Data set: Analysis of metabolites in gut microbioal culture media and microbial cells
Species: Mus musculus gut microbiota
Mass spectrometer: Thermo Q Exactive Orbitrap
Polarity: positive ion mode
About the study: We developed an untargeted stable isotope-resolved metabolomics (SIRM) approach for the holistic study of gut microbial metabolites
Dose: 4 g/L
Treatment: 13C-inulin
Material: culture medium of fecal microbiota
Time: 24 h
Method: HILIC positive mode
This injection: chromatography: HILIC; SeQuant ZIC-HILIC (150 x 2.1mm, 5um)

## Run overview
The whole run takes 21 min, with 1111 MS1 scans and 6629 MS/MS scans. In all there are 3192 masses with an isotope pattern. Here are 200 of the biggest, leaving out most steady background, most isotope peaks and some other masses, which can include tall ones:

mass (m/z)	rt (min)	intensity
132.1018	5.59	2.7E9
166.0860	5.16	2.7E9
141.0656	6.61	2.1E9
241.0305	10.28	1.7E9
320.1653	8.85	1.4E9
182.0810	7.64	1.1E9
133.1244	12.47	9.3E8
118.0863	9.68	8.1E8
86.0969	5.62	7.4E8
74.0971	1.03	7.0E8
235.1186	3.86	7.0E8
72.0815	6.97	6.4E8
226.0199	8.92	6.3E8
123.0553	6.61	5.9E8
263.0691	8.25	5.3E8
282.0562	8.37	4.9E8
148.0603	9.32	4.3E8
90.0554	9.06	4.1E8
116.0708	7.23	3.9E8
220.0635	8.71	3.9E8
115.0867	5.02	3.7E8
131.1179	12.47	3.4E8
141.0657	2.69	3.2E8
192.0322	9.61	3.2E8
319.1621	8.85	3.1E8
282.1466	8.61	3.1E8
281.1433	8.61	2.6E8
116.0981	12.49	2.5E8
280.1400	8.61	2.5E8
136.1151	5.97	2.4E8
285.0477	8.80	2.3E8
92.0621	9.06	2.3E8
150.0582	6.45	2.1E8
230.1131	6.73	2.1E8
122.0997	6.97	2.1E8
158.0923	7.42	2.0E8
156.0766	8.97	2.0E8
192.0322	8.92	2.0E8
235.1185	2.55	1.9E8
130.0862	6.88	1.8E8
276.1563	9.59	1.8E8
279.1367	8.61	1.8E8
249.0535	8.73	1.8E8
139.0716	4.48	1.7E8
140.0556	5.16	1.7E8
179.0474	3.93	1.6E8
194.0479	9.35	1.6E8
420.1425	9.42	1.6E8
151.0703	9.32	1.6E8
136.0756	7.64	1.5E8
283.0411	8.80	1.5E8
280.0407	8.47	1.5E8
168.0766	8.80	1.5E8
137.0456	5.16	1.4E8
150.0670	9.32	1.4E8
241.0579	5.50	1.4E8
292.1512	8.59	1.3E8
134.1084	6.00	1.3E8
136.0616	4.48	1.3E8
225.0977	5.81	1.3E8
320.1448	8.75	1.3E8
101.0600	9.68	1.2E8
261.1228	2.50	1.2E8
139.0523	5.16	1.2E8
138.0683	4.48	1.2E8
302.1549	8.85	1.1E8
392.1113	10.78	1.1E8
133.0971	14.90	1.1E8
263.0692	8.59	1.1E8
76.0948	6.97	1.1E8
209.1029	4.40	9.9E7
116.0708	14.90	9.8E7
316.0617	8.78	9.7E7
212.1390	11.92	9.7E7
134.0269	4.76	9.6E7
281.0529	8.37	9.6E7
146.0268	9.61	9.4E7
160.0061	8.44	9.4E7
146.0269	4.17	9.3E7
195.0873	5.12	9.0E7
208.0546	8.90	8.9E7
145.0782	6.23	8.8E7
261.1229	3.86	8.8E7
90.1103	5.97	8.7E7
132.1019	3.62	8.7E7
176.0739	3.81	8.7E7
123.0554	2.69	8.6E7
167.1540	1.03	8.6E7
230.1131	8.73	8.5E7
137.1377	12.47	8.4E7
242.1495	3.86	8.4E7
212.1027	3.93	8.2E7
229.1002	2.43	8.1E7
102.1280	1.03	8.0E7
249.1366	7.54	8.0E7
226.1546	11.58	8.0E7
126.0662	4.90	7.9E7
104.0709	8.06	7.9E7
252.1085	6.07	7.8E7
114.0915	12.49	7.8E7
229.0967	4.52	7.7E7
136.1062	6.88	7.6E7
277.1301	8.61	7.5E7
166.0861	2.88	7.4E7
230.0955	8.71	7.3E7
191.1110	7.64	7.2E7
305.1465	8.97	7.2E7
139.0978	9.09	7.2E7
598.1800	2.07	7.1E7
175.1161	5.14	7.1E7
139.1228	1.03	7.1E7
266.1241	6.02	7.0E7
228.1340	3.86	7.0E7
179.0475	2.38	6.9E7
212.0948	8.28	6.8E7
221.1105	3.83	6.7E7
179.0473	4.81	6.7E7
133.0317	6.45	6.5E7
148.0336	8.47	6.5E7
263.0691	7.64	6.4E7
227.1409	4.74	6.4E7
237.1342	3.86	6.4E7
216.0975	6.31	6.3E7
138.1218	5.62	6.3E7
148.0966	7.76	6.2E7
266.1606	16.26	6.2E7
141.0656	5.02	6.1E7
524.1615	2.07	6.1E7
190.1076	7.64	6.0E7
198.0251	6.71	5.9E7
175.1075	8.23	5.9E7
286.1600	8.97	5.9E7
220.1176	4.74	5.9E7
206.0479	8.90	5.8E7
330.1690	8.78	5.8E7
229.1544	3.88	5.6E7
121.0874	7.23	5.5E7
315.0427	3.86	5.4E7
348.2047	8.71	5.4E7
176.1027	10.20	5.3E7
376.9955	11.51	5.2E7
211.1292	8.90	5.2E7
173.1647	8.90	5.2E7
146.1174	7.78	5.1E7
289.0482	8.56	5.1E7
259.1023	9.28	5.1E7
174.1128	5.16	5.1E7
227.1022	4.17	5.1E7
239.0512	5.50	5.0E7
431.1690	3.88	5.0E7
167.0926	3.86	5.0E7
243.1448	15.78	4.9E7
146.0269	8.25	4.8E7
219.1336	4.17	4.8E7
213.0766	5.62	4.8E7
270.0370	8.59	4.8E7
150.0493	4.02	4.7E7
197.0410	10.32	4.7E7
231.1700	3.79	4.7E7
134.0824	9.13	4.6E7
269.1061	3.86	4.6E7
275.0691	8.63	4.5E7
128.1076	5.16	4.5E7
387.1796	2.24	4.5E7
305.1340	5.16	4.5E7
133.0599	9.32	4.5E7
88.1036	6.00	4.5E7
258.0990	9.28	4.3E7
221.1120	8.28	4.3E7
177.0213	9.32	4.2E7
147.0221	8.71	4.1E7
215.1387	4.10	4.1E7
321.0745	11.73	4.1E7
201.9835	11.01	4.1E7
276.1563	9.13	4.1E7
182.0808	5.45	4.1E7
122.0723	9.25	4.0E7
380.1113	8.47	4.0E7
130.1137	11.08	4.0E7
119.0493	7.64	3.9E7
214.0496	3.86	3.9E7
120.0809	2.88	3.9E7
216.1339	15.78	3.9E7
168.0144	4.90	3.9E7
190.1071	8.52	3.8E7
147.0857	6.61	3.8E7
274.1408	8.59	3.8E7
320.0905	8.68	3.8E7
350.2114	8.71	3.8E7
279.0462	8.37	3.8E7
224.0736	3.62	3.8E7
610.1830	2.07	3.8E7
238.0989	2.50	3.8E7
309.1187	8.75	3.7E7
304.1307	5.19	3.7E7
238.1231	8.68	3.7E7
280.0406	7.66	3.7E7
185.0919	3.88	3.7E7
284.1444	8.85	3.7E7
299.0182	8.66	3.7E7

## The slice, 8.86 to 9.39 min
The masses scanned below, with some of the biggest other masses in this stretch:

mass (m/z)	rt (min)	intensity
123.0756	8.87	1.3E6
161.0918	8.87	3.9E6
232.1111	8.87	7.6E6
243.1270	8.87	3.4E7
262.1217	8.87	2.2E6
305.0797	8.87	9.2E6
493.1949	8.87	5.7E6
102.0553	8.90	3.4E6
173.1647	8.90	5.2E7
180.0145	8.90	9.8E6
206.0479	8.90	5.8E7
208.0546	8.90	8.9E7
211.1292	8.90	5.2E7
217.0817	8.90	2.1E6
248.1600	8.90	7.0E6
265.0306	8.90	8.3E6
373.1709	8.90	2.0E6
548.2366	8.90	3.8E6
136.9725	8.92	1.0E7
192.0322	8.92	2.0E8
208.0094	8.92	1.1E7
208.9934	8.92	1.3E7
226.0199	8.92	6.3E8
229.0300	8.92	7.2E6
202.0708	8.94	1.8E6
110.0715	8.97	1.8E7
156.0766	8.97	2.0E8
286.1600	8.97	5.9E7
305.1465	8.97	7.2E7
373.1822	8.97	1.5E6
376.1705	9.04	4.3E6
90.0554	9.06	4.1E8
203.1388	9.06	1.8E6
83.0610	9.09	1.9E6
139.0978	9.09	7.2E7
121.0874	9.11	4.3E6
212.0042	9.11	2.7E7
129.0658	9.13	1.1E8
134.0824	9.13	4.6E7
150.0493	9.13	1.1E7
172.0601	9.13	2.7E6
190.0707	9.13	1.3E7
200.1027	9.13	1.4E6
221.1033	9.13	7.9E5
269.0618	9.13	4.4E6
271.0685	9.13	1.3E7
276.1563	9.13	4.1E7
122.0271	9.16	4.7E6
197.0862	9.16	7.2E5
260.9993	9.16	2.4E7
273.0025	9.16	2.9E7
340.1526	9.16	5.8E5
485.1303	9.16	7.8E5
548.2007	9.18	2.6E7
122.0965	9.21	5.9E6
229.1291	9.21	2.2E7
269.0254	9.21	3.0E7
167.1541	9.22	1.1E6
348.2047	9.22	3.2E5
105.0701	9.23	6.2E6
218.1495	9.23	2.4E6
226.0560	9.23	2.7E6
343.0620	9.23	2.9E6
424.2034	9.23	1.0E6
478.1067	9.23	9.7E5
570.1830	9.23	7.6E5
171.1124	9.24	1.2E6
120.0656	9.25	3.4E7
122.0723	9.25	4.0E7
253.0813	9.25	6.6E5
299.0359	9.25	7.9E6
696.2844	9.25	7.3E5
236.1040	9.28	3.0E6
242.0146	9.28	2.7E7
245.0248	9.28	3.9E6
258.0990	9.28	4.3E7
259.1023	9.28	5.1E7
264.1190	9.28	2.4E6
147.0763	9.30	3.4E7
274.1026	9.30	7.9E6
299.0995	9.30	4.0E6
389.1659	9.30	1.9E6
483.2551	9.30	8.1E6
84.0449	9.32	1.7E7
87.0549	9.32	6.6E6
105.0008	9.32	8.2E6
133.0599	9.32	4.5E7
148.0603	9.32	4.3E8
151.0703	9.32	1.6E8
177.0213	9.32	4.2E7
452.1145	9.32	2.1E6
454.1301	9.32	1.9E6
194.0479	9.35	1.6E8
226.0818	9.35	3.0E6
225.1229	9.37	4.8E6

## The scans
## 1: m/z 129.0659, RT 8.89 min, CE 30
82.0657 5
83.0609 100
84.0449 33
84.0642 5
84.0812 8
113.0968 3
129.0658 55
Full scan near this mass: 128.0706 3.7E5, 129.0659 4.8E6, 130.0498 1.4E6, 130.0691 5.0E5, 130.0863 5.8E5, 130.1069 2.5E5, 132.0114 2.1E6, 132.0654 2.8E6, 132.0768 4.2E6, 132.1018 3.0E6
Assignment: Ion formula C5H9N2O2+; adduct and structure open. Class: Carboxylic acids and derivatives.
Fragment ions:
m/z 83.0609 C4H7N2+
m/z 84.0449 C4H6NO+
m/z 129.0658 precursor

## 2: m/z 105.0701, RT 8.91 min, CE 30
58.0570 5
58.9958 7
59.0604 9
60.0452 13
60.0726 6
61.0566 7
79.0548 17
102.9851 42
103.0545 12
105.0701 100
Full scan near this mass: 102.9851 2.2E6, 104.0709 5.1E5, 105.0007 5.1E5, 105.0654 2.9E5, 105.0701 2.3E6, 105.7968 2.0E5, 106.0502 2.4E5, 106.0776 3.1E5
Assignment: Ion formula probably C8H9+. This scan alone may not settle the call.

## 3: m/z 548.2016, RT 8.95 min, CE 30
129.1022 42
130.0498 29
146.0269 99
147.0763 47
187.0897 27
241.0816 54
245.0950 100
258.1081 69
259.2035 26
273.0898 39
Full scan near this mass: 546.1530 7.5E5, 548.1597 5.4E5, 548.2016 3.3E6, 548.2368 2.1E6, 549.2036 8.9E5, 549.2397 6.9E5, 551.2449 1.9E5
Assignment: Likely formula C21H33N5O10S ([M+H]+, ion C21H34N5O10S+). This scan alone may not settle the call.
Fragment ions:
m/z 129.1022 C6H13N2O+
m/z 130.0498 C5H8NO3+
m/z 146.0269 C5H8NO2S+
m/z 147.0763 C5H11N2O3+
m/z 187.0897 C8H15N2OS+
m/z 241.0816 C10H13N2O5+
m/z 245.0950 C10H17N2O3S+
m/z 258.1081 C10H16N3O5+
m/z 259.2035 C16H25N3+•

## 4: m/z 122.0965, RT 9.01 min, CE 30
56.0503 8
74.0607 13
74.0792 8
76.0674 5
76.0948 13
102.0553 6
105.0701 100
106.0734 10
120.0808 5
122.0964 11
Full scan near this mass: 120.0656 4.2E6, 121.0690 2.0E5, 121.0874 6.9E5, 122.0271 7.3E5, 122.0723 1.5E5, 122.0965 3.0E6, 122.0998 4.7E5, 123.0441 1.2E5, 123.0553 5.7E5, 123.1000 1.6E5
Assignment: Ion formula C8H12N+; adduct and structure open.
Fragment ions:
m/z 56.0503 C3H6N+
m/z 105.0701 C8H9+
m/z 122.0964 precursor

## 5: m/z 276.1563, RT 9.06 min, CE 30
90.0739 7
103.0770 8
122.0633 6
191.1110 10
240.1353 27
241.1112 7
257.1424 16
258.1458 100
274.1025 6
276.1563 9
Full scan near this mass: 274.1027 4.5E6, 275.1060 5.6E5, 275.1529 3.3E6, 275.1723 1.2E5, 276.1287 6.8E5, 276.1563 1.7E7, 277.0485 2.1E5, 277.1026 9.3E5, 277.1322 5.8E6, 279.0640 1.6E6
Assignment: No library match. Tentative formulas, best first: C14H23NNaO3+, score 0.20. Losses from the precursor: H2O to 258.1458, 2 H2O to 240.1353.

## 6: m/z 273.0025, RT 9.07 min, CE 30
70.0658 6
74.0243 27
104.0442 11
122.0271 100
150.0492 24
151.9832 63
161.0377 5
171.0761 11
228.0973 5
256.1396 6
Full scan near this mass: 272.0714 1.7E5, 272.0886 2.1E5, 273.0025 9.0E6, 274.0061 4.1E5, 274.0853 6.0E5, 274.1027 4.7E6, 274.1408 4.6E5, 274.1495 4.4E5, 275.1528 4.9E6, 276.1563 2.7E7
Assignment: Likely formula C6H12N2O4S3 ([M+H]+, ion C6H13N2O4S3+). Class: Carboxylic acids and derivatives.
Fragment ions:
m/z 70.0658 C4H8N+
m/z 74.0243 C2H4NO2+
m/z 122.0271 C3H8NO2S+
m/z 151.9832 C3H6NO2S2+
m/z 161.0377 C5H9N2O2S+
Structure candidates for C6H12N2O4S3 [M+H]+, most likely first:
48% Bis(2-amino-2-carboxyethyl)trisulfide, NC(CSSSCC(N)C(=O)O)C(=O)O
3% NC(CSSC(S)C(N)C(=O)O)C(=O)O
3% NC(CSSCC(N)(S)C(=O)O)C(=O)O
46% something else

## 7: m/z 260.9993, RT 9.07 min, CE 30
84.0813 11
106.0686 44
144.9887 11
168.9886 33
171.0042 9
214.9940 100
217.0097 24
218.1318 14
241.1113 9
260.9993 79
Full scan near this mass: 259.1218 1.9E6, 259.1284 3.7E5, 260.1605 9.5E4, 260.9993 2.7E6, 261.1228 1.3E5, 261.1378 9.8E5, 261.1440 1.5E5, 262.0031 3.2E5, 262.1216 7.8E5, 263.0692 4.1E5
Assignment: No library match. Formula: undetermined. Losses from the precursor: CO2 to 217.0097, CH2O2 to 214.9940.

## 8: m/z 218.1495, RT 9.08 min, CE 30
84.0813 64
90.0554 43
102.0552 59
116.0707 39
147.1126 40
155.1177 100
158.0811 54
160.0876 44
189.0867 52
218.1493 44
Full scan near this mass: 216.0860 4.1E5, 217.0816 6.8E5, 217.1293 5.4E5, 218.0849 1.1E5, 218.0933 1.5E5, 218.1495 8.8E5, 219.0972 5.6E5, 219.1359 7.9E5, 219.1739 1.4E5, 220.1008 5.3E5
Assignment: Ion formula C9H20N3O3+; adduct and structure open.
Fragment ions:
m/z 84.0813 C5H10N+
m/z 90.0554 C3H8NO2+
m/z 102.0552 C4H8NO2+
m/z 116.0707 C5H10NO2+
m/z 147.1126 C6H15N2O2+
m/z 155.1177 C8H15N2O+
m/z 158.0811 C7H12NO3+
m/z 218.1493 precursor

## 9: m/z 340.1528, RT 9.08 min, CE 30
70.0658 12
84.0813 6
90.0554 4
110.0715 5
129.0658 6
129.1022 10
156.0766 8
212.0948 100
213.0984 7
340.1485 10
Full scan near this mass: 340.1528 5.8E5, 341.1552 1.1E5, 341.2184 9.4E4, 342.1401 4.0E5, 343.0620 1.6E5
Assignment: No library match. Formula: undetermined. Low-mass fragments fit 156.0766 C6H10N3O2+, 129.1022 C6H13N2O+, 129.0658 C5H9N2O2+, 84.0813 C5H10N+, 70.0658 C4H8N+.

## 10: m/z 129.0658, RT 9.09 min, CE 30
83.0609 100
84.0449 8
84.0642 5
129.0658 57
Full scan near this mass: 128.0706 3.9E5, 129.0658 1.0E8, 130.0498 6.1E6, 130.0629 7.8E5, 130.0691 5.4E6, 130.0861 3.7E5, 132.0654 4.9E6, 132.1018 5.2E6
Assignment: Ion formula C5H9N2O2+; adduct and structure open. Class: Carboxylic acids and derivatives.
Fragment ions:
m/z 83.0609 C4H7N2+
m/z 84.0449 C4H6NO+
m/z 129.0658 precursor

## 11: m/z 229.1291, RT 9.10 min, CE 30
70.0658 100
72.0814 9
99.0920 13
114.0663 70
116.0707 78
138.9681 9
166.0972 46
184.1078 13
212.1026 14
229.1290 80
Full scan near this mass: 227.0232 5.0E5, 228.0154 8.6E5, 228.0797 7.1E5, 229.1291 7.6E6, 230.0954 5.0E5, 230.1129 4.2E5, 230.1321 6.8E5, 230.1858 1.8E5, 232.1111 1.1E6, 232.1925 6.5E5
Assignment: Tentative: N(delta)-(5-Methyl-4-oxo-2-imidazolin-2-yl)ornithine (C9H16N4O3, [M+H]+), CC1N=C(NCCCC(N)C(=O)O)NC1=O, or a close isomer. The isomer Cc1[nH]c(NCCCC(N)C(=O)O)nc1O fits about as well.
Fragment ions:
m/z 70.0658 C4H8N+
m/z 114.0663 C4H8N3O+
m/z 116.0707 C5H10NO2+
m/z 166.0972 C8H12N3O+
m/z 184.1078 C8H14N3O2+
m/z 212.1026 C9H14N3O3+
m/z 229.1290 precursor

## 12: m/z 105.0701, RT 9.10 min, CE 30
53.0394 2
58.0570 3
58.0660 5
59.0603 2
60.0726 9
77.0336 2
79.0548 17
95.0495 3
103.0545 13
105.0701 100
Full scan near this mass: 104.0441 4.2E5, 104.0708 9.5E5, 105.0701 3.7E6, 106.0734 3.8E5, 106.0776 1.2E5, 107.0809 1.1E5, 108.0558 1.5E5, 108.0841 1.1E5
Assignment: Ion formula probably C8H9+.

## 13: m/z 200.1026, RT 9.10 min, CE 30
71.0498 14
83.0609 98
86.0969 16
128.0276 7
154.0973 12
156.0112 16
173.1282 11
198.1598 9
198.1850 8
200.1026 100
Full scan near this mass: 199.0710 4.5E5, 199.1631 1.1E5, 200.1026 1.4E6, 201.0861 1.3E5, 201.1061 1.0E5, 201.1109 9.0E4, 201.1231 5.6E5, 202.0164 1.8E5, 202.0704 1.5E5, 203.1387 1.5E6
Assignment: Ion formula C8H14N3O3+; adduct and structure open.
Fragment ions:
m/z 71.0498 C4H7O+
m/z 83.0609 C4H7N2+
m/z 86.0969 C5H12N+
m/z 154.0973 C7H12N3O+
m/z 200.1026 precursor

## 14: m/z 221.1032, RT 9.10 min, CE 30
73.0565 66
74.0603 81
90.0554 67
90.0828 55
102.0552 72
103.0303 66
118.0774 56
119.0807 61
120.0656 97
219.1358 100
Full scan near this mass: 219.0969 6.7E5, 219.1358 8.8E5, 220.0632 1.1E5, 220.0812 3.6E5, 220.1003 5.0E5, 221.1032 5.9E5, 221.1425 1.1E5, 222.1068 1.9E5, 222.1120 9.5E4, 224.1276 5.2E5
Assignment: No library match. Formula: undetermined. Low-mass fragments fit 90.0554 C3H8NO2+, 74.0603 C3H8NO+.

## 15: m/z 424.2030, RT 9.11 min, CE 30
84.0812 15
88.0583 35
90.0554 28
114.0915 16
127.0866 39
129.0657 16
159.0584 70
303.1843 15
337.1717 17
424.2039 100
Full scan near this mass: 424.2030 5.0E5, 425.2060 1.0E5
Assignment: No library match. Formula: undetermined. Low-mass fragments fit 129.0657 C5H9N2O2+, 127.0866 C6H11N2O+, 114.0915 C6H12NO+, 90.0554 C3H8NO2+, 84.0812 C5H10N+.

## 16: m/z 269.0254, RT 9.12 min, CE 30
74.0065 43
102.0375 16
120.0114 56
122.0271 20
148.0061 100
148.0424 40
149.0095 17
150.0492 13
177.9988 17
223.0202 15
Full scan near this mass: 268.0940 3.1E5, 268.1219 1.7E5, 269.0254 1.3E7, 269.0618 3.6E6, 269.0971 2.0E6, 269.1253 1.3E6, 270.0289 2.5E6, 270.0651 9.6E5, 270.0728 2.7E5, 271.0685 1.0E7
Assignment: Likely formula C7H12N2O5S2 ([M+H]+, ion C7H13N2O5S2+). Class: Carboxylic acids and derivatives.
Fragment ions:
m/z 74.0065 C2H4NS+
m/z 102.0375 C4H8NS+
m/z 120.0114 C3H6NO2S+
m/z 122.0271 C3H8NO2S+
m/z 148.0061 C4H6NO3S+
m/z 148.0424 C5H10NO2S+
m/z 177.9988 C5H8NO2S2+
m/z 223.0202 C6H11N2O3S2+
Structure candidates for C7H12N2O5S2 [M+H]+, most likely first:
16% NC(CSSCC(NC=O)C(=O)O)C(=O)O (in silico)
84% something else

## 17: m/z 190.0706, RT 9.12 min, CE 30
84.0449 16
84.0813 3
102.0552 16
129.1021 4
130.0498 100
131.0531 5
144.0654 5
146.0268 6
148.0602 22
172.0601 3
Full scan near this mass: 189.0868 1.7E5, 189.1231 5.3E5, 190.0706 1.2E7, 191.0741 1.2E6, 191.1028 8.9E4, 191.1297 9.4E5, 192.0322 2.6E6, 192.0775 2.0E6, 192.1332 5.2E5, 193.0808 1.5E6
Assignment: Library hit: N-acetyl-dl-glutamic acid; C7H11NO5; [M+H]+; CC(=O)NC(CCC(=O)O)C(=O)O.
Fragment ions:
m/z 84.0449 C4H6NO+
m/z 84.0813 C5H10N+
m/z 102.0552 C4H8NO2+
m/z 130.0498 C5H8NO3+ from *CC(NC(C)=O)C(=O)O
m/z 144.0654 C6H10NO3+
m/z 148.0602 C5H10NO4+
m/z 172.0601 C7H10NO4+

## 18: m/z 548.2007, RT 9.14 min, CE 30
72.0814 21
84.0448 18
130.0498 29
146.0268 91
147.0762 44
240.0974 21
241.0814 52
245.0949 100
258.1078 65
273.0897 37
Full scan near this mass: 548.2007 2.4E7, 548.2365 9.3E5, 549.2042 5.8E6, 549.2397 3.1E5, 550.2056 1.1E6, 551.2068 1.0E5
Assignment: Ion formula probably C21H34N5O10S+.
Fragment ions:
m/z 72.0814 C4H10N+
m/z 84.0448 C4H6NO+
m/z 130.0498 C5H8NO3+
m/z 146.0268 C5H8NO2S+
m/z 147.0762 C5H11N2O3+
m/z 240.0974 C10H14N3O4+
m/z 241.0814 C10H13N2O5+
m/z 258.1078 C10H16N3O5+

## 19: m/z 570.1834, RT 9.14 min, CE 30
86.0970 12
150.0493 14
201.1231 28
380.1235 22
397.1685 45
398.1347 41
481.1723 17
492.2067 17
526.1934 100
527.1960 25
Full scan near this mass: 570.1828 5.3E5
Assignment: Appears at about the same time as scan 3, and the two masses fit one molecule, C21H33N5O10S, as [M+H]+ there and [M+Na]+ here. The ion is then C21H33N5NaO10S+.
Fragment ions:
m/z 86.0970 C5H12N+
m/z 150.0493 C9H10S+•
m/z 201.1231 C9H17N2O3+
m/z 481.1723 C19H30N4NaO7S+
m/z 492.2067 C20H31N5NaO8+
m/z 526.1934 C20H33N5NaO8S+

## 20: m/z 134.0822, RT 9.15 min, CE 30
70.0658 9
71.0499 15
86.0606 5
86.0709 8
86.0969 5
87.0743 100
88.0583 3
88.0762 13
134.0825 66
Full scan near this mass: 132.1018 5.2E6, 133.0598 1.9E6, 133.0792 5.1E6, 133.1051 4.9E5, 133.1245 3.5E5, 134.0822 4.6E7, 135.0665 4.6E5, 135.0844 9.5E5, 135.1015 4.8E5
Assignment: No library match. Formula: undetermined. Low-mass fragments fit 86.0969 C5H12N+, 71.0499 C4H7O+, 70.0658 C4H8N+.

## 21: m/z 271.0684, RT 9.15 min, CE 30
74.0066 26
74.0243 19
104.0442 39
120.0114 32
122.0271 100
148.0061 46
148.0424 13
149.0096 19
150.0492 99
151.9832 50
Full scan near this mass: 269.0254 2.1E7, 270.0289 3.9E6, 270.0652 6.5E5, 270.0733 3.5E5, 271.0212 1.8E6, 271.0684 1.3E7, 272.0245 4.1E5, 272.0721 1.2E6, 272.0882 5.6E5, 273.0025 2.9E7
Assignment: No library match. Formula: undetermined. Low-mass fragments fit 74.0243 C2H4NO2+.

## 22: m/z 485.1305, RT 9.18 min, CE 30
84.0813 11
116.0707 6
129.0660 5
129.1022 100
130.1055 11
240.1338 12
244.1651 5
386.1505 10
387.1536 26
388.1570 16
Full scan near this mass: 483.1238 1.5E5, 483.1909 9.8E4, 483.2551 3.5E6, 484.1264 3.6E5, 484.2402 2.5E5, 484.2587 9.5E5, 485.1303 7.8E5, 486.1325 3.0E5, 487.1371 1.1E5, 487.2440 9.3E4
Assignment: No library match. Formula: undetermined. Losses from the precursor: H3PO4 to 387.1536. Low-mass fragments fit 129.1022 C6H13N2O+, 129.0660 C5H9N2O2+, 116.0707 C5H10NO2+, 84.0813 C5H10N+.

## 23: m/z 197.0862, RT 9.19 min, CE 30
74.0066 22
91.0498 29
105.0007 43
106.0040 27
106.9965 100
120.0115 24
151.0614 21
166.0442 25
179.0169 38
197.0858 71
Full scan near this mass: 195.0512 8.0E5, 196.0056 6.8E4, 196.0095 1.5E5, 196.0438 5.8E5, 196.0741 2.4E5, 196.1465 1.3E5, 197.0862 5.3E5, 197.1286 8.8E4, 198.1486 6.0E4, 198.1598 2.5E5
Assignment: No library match. Formula: undetermined. Losses from the precursor: CH5N to 166.0442.

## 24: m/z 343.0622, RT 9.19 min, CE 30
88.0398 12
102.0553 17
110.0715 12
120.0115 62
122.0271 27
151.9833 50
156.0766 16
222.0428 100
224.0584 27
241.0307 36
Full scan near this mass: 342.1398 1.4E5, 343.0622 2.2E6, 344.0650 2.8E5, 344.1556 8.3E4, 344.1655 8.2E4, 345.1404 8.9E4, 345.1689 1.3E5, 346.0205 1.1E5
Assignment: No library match. Tentative formulas, best first: C10H19N2O7S2+, score 0.19. Low-mass fragments fit 110.0715 C5H8N3+, 102.0553 C4H8NO2+, 88.0398 C3H6NO2+.

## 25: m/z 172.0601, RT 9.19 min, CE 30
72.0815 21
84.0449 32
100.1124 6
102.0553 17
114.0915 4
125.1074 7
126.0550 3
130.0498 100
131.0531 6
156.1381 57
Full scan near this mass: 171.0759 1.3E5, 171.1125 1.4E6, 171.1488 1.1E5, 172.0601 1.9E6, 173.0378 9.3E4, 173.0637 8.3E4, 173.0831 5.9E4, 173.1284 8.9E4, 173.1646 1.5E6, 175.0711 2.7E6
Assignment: Elutes with scan 17, and the two masses fit one molecule, C7H11NO5, as [M+H]+ there and [M+H-H2O]+ here. [M+H-H2O]+ of C7H11NO5; best candidate, uncertain: N-acetyl-dl-glutamic acid, CC(=O)NC(CCC(=O)O)C(=O)O. Class: Carboxylic acids and derivatives.
Fragment ions:
m/z 72.0815 C4H10N+
m/z 84.0449 C4H6NO+
m/z 102.0553 C4H8NO2+
m/z 130.0498 C5H8NO3+
Structure candidates for C7H11NO5 [M+H-H2O]+, most likely first:
60% N-acetyl-dl-glutamic acid, CC(=O)NC(CCC(=O)O)C(=O)O
40% something else

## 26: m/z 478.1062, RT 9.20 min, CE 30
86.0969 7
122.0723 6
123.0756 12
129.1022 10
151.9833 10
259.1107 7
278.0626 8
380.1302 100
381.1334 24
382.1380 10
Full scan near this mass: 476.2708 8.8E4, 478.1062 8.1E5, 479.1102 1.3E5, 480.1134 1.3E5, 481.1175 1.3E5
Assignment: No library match. Formula: undetermined. Losses from the precursor: H3PO4 to 380.1302. Low-mass fragments fit 129.1022 C6H13N2O+, 86.0969 C5H12N+.

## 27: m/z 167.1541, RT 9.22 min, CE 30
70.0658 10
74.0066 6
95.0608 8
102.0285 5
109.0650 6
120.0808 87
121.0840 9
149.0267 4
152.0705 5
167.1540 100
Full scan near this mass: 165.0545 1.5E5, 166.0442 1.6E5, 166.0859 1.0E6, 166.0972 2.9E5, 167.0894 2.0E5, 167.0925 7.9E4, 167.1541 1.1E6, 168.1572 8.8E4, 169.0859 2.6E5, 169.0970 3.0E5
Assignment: Ion formula probably C10H19N2+. The call may need more than this one scan.

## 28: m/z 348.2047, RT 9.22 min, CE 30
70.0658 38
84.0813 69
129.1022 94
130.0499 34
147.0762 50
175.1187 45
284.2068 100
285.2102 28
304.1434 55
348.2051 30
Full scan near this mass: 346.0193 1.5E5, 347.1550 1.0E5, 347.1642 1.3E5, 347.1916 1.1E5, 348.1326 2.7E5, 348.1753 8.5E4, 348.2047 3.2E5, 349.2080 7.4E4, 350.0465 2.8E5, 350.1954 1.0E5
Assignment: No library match. Formula: undetermined. Low-mass fragments fit 147.0762 C5H11N2O3+, 130.0499 C5H8NO3+, 129.1022 C6H13N2O+, 84.0813 C5H10N+, 70.0658 C4H8N+. The spectrum may be mixed.

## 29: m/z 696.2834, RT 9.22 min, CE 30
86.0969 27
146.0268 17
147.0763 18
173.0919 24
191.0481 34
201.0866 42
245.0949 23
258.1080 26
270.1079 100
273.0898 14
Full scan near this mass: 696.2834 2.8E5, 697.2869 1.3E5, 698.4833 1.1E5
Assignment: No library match. Formula: undetermined. Low-mass fragments fit 173.0919 C7H13N2O3+, 147.0763 C5H11N2O3+, 86.0969 C5H12N+.

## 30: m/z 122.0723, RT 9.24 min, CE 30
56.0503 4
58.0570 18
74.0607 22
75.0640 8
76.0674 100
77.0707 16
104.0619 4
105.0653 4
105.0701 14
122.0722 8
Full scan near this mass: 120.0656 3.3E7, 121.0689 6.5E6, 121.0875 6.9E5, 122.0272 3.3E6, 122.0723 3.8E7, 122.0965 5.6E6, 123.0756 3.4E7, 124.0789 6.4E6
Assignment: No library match. Formula: undetermined. Losses from the precursor: CH2O2 to 76.0674, CH2O2 + H2O to 58.0570. Low-mass fragments fit 105.0701 C8H9+.

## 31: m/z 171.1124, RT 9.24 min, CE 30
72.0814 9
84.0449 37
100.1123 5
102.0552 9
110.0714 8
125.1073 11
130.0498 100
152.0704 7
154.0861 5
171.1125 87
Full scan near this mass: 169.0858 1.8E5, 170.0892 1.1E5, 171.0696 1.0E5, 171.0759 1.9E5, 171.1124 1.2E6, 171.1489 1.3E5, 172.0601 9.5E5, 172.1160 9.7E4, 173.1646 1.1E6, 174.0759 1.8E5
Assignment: Ion formula C8H15N2O2+; adduct and structure open.

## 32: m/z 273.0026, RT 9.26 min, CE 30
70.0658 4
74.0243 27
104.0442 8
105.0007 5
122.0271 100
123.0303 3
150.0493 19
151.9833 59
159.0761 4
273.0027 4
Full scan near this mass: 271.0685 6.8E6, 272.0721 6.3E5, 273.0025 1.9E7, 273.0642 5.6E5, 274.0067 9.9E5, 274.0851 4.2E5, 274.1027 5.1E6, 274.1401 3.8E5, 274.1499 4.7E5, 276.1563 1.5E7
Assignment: Likely formula C6H12N2O4S3 ([M+H]+, ion C6H13N2O4S3+).
Fragment ions:
m/z 70.0658 C4H8N+
m/z 74.0243 C2H4NO2+
m/z 105.0007 C3H5O2S+
m/z 122.0271 C3H8NO2S+
m/z 151.9833 C3H6NO2S2+
m/z 273.0027 precursor
Structure candidates for C6H12N2O4S3 [M+H]+, most likely first:
48% Bis(2-amino-2-carboxyethyl)trisulfide, NC(CSSSCC(N)C(=O)O)C(=O)O
3% NC(CSSC(S)C(N)C(=O)O)C(=O)O
3% NC(CSSCC(N)(S)C(=O)O)C(=O)O
46% something else

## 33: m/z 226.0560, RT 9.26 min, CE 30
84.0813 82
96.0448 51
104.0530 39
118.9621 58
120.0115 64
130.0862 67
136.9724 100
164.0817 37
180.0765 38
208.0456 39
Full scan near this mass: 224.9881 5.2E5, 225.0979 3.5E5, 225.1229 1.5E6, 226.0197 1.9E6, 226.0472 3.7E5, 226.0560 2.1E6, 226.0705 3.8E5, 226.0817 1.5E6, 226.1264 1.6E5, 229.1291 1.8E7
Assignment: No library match. Formula: undetermined. Losses from the precursor: H2O to 208.0456. The spectrum may be mixed.

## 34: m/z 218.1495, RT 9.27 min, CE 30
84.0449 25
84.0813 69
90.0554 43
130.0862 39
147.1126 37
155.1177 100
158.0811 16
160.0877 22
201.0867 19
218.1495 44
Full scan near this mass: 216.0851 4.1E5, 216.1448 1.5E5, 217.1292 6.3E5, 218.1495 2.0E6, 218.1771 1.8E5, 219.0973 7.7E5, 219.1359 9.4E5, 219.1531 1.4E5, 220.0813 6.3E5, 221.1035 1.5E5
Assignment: Ion formula C9H20N3O3+; adduct and structure open.
Fragment ions:
m/z 84.0449 C4H6NO+
m/z 84.0813 C5H10N+
m/z 90.0554 C3H8NO2+
m/z 130.0862 C6H12NO2+
m/z 147.1126 C6H15N2O2+
m/z 155.1177 C8H15N2O+
m/z 158.0811 C7H12NO3+
m/z 218.1495 precursor

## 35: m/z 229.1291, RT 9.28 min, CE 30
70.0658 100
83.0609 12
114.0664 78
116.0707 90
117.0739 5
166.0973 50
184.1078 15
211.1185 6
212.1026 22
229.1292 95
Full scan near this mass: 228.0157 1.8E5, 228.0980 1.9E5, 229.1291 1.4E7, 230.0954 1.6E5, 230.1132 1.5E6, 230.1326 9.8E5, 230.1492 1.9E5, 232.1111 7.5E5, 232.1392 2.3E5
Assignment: Likely formula C9H16N4O3 ([M+H]+, ion C9H17N4O3+).
Fragment ions:
m/z 70.0658 C4H8N+
m/z 83.0609 C4H7N2+
m/z 114.0664 C4H8N3O+
m/z 116.0707 C5H10NO2+
m/z 166.0973 C8H12N3O+
m/z 184.1078 C8H14N3O2+
m/z 211.1185 C9H15N4O2+
m/z 212.1026 C9H14N3O3+
m/z 229.1292 precursor
Structure candidates for C9H16N4O3 [M+H]+, most likely first:
14% CC1NC(=NCCCC(N)C(=O)O)N=C1O
86% something else

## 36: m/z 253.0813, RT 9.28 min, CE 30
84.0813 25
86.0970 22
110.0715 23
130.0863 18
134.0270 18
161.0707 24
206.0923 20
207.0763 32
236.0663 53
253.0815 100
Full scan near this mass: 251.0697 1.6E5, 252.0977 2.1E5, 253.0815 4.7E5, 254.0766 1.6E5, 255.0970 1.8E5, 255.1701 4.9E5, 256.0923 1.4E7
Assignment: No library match. Formula: undetermined. Losses from the precursor: CH2O2 to 207.0763. Low-mass fragments fit 130.0863 C6H12NO2+, 110.0715 C5H8N3+, 86.0970 C5H12N+, 84.0813 C5H10N+.

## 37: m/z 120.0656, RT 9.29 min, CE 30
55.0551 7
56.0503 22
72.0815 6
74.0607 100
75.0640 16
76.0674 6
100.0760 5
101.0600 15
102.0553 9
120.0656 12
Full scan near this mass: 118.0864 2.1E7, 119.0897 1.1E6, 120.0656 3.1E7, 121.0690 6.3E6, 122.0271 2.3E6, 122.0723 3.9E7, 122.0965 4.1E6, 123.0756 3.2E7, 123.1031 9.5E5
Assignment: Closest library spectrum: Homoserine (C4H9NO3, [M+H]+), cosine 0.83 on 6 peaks; too weak to name it. Formula: undetermined. Losses from the precursor: CH2O2 to 74.0607, CH2O2 + H2O to 56.0503. Low-mass fragments fit 102.0553 C4H8NO2+, 74.0607 C3H8NO+, 72.0815 C4H10N+.

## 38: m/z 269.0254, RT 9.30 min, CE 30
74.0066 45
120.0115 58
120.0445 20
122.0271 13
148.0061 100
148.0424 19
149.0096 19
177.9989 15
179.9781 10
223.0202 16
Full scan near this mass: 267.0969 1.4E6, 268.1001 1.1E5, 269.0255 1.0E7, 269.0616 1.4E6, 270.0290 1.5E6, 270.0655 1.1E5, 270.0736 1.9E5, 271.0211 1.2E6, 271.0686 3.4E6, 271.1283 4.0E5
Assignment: Likely formula C7H12N2O5S2 ([M+H]+, ion C7H13N2O5S2+).
Fragment ions:
m/z 74.0066 C2H4NS+
m/z 120.0115 C3H6NO2S+
m/z 120.0445 C7H6NO+
m/z 122.0271 C3H8NO2S+
m/z 148.0061 C4H6NO3S+
m/z 148.0424 C5H10NO2S+
m/z 177.9989 C5H8NO2S2+
m/z 179.9781 C4H6NO3S2+
m/z 223.0202 C6H11N2O3S2+
Structure candidates for C7H12N2O5S2 [M+H]+, most likely first:
16% NC(CSSCC(NC=O)C(=O)O)C(=O)O (in silico)
84% something else

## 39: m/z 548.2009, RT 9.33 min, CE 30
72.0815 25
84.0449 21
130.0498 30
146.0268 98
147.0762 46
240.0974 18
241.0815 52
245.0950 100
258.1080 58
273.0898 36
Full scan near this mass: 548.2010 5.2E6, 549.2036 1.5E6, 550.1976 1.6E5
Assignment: Ion formula probably C21H34N5O10S+.
Fragment ions:
m/z 72.0815 C4H10N+
m/z 84.0449 C4H6NO+
m/z 130.0498 C5H8NO3+
m/z 146.0268 C5H8NO2S+
m/z 147.0762 C5H11N2O3+
m/z 240.0974 C10H14N3O4+
m/z 241.0815 C10H13N2O5+
m/z 258.1080 C10H16N3O5+

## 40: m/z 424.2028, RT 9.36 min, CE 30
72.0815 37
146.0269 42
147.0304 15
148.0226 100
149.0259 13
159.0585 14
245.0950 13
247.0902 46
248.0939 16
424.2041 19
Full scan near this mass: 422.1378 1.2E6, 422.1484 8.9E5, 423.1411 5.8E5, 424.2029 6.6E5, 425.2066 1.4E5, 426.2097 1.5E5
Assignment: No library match. Formula: undetermined. Low-mass fragments fit 72.0815 C4H10N+.

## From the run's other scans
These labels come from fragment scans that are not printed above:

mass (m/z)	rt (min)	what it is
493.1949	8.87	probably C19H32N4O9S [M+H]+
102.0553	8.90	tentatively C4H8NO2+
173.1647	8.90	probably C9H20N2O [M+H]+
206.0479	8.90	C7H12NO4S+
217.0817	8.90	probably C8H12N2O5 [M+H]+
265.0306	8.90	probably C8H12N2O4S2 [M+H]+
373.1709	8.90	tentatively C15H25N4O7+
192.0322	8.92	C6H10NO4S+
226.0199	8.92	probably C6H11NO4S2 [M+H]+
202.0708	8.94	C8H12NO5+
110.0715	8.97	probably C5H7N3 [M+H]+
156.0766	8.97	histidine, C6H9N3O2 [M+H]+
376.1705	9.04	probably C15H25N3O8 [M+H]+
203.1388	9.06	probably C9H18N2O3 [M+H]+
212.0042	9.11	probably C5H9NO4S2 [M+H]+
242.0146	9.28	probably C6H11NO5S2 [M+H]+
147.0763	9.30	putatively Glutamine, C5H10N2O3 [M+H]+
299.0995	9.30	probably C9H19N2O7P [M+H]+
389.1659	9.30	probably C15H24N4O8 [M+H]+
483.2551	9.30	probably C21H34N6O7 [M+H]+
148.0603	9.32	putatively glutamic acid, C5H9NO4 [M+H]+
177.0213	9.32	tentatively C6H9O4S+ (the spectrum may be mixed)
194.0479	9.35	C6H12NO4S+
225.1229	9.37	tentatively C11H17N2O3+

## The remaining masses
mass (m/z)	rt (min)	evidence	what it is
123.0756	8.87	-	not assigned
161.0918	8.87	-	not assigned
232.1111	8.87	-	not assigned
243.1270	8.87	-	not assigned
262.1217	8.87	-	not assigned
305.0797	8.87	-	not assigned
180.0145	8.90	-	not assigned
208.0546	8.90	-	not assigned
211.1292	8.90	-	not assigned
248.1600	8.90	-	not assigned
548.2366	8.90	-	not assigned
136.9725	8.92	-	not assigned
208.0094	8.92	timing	probably [M+H-H2O]+ of the molecule that gives 226.0199 (C6H11NO4S2)
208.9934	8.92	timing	probably [M+H-NH3]+ of the molecule that gives 226.0199 (C6H11NO4S2)
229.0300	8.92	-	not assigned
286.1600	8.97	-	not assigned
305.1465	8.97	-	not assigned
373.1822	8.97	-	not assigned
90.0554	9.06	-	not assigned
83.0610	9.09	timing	probably an in-source fragment of the molecule that gives 129.0658 (C5H9N2O2+)
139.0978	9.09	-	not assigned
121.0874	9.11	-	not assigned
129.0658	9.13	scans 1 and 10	C5H9N2O2+
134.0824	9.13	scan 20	not assigned
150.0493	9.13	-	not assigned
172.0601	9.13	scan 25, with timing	probably [M+H-H2O]+ of the molecule that gives 190.0707 (putatively N-acetyl-dl-glutamic acid)
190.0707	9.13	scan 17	putatively N-acetyl-dl-glutamic acid, C7H11NO5 [M+H]+
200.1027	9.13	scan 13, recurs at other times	C8H14N3O3+ (perhaps background, or a peak's tail)
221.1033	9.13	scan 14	not assigned
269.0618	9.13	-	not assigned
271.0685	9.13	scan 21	not assigned
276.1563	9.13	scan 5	not assigned
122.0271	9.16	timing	probably an in-source fragment of the molecule that gives 273.0025 (C6H12N2O4S3)
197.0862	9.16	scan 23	not assigned
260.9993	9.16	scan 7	not assigned
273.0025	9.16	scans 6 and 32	probably C6H12N2O4S3 [M+H]+
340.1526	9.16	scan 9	not assigned
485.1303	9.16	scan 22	not assigned
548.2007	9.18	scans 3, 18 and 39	probably C21H33N5O10S [M+H]+
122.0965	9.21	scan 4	C8H12N+
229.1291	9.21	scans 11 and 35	tentatively N(delta)-(5-Methyl-4-oxo-2-imidazolin-2-yl)ornithine or an isomer, C9H16N4O3 [M+H]+
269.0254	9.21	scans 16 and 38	probably C7H12N2O5S2 [M+H]+
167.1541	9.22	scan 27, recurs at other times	tentatively C10H19N2+ (perhaps background, or a peak's tail)
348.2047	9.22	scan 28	not assigned
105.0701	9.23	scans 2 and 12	tentatively C8H9+
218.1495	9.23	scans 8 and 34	C9H20N3O3+
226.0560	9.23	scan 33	not assigned
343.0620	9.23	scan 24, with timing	probably [M+2Na-H]+ of the molecule that gives 299.0995 (C9H19N2O7P)
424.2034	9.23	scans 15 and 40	not assigned
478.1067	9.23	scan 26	not assigned
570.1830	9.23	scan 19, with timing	probably [M+Na]+ of the molecule that gives 548.2007 (C21H33N5O10S)
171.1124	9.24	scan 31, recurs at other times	probably C8H15N2O2+ (perhaps background, or a peak's tail)
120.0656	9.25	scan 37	not assigned
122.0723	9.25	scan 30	not assigned
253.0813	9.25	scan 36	not assigned
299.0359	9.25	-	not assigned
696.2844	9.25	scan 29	not assigned
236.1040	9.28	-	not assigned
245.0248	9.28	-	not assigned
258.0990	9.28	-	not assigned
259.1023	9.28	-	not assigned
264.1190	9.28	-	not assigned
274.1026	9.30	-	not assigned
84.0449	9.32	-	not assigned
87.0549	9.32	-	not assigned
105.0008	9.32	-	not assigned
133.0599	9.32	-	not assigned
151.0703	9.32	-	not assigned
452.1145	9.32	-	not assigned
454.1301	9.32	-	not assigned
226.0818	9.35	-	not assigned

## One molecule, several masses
- At 8.92 min, 3 masses probably come from one molecule, C6H11NO4S2: 226.0199 [M+H]+, 208.0094 [M+H-H2O]+ and 208.9934 [M+H-NH3]+.
- At 9.13 min, 2 masses probably come from one molecule, putatively N-acetyl-dl-glutamic acid (C7H11NO5): 190.0707 [M+H]+ and 172.0601 [M+H-H2O]+.
- At 9.16 min, 2 masses probably come from one molecule, C6H12N2O4S3: 273.0025 [M+H]+ and 122.0271 fragment.
- At 9.18 min, 2 masses probably come from one molecule, C21H33N5O10S: 548.2007 [M+H]+ and 570.1830 [M+Na]+.
- At 9.30 min, 2 masses probably come from one molecule, C9H19N2O7P: 299.0995 [M+H]+ and 343.0620 [M+2Na-H]+.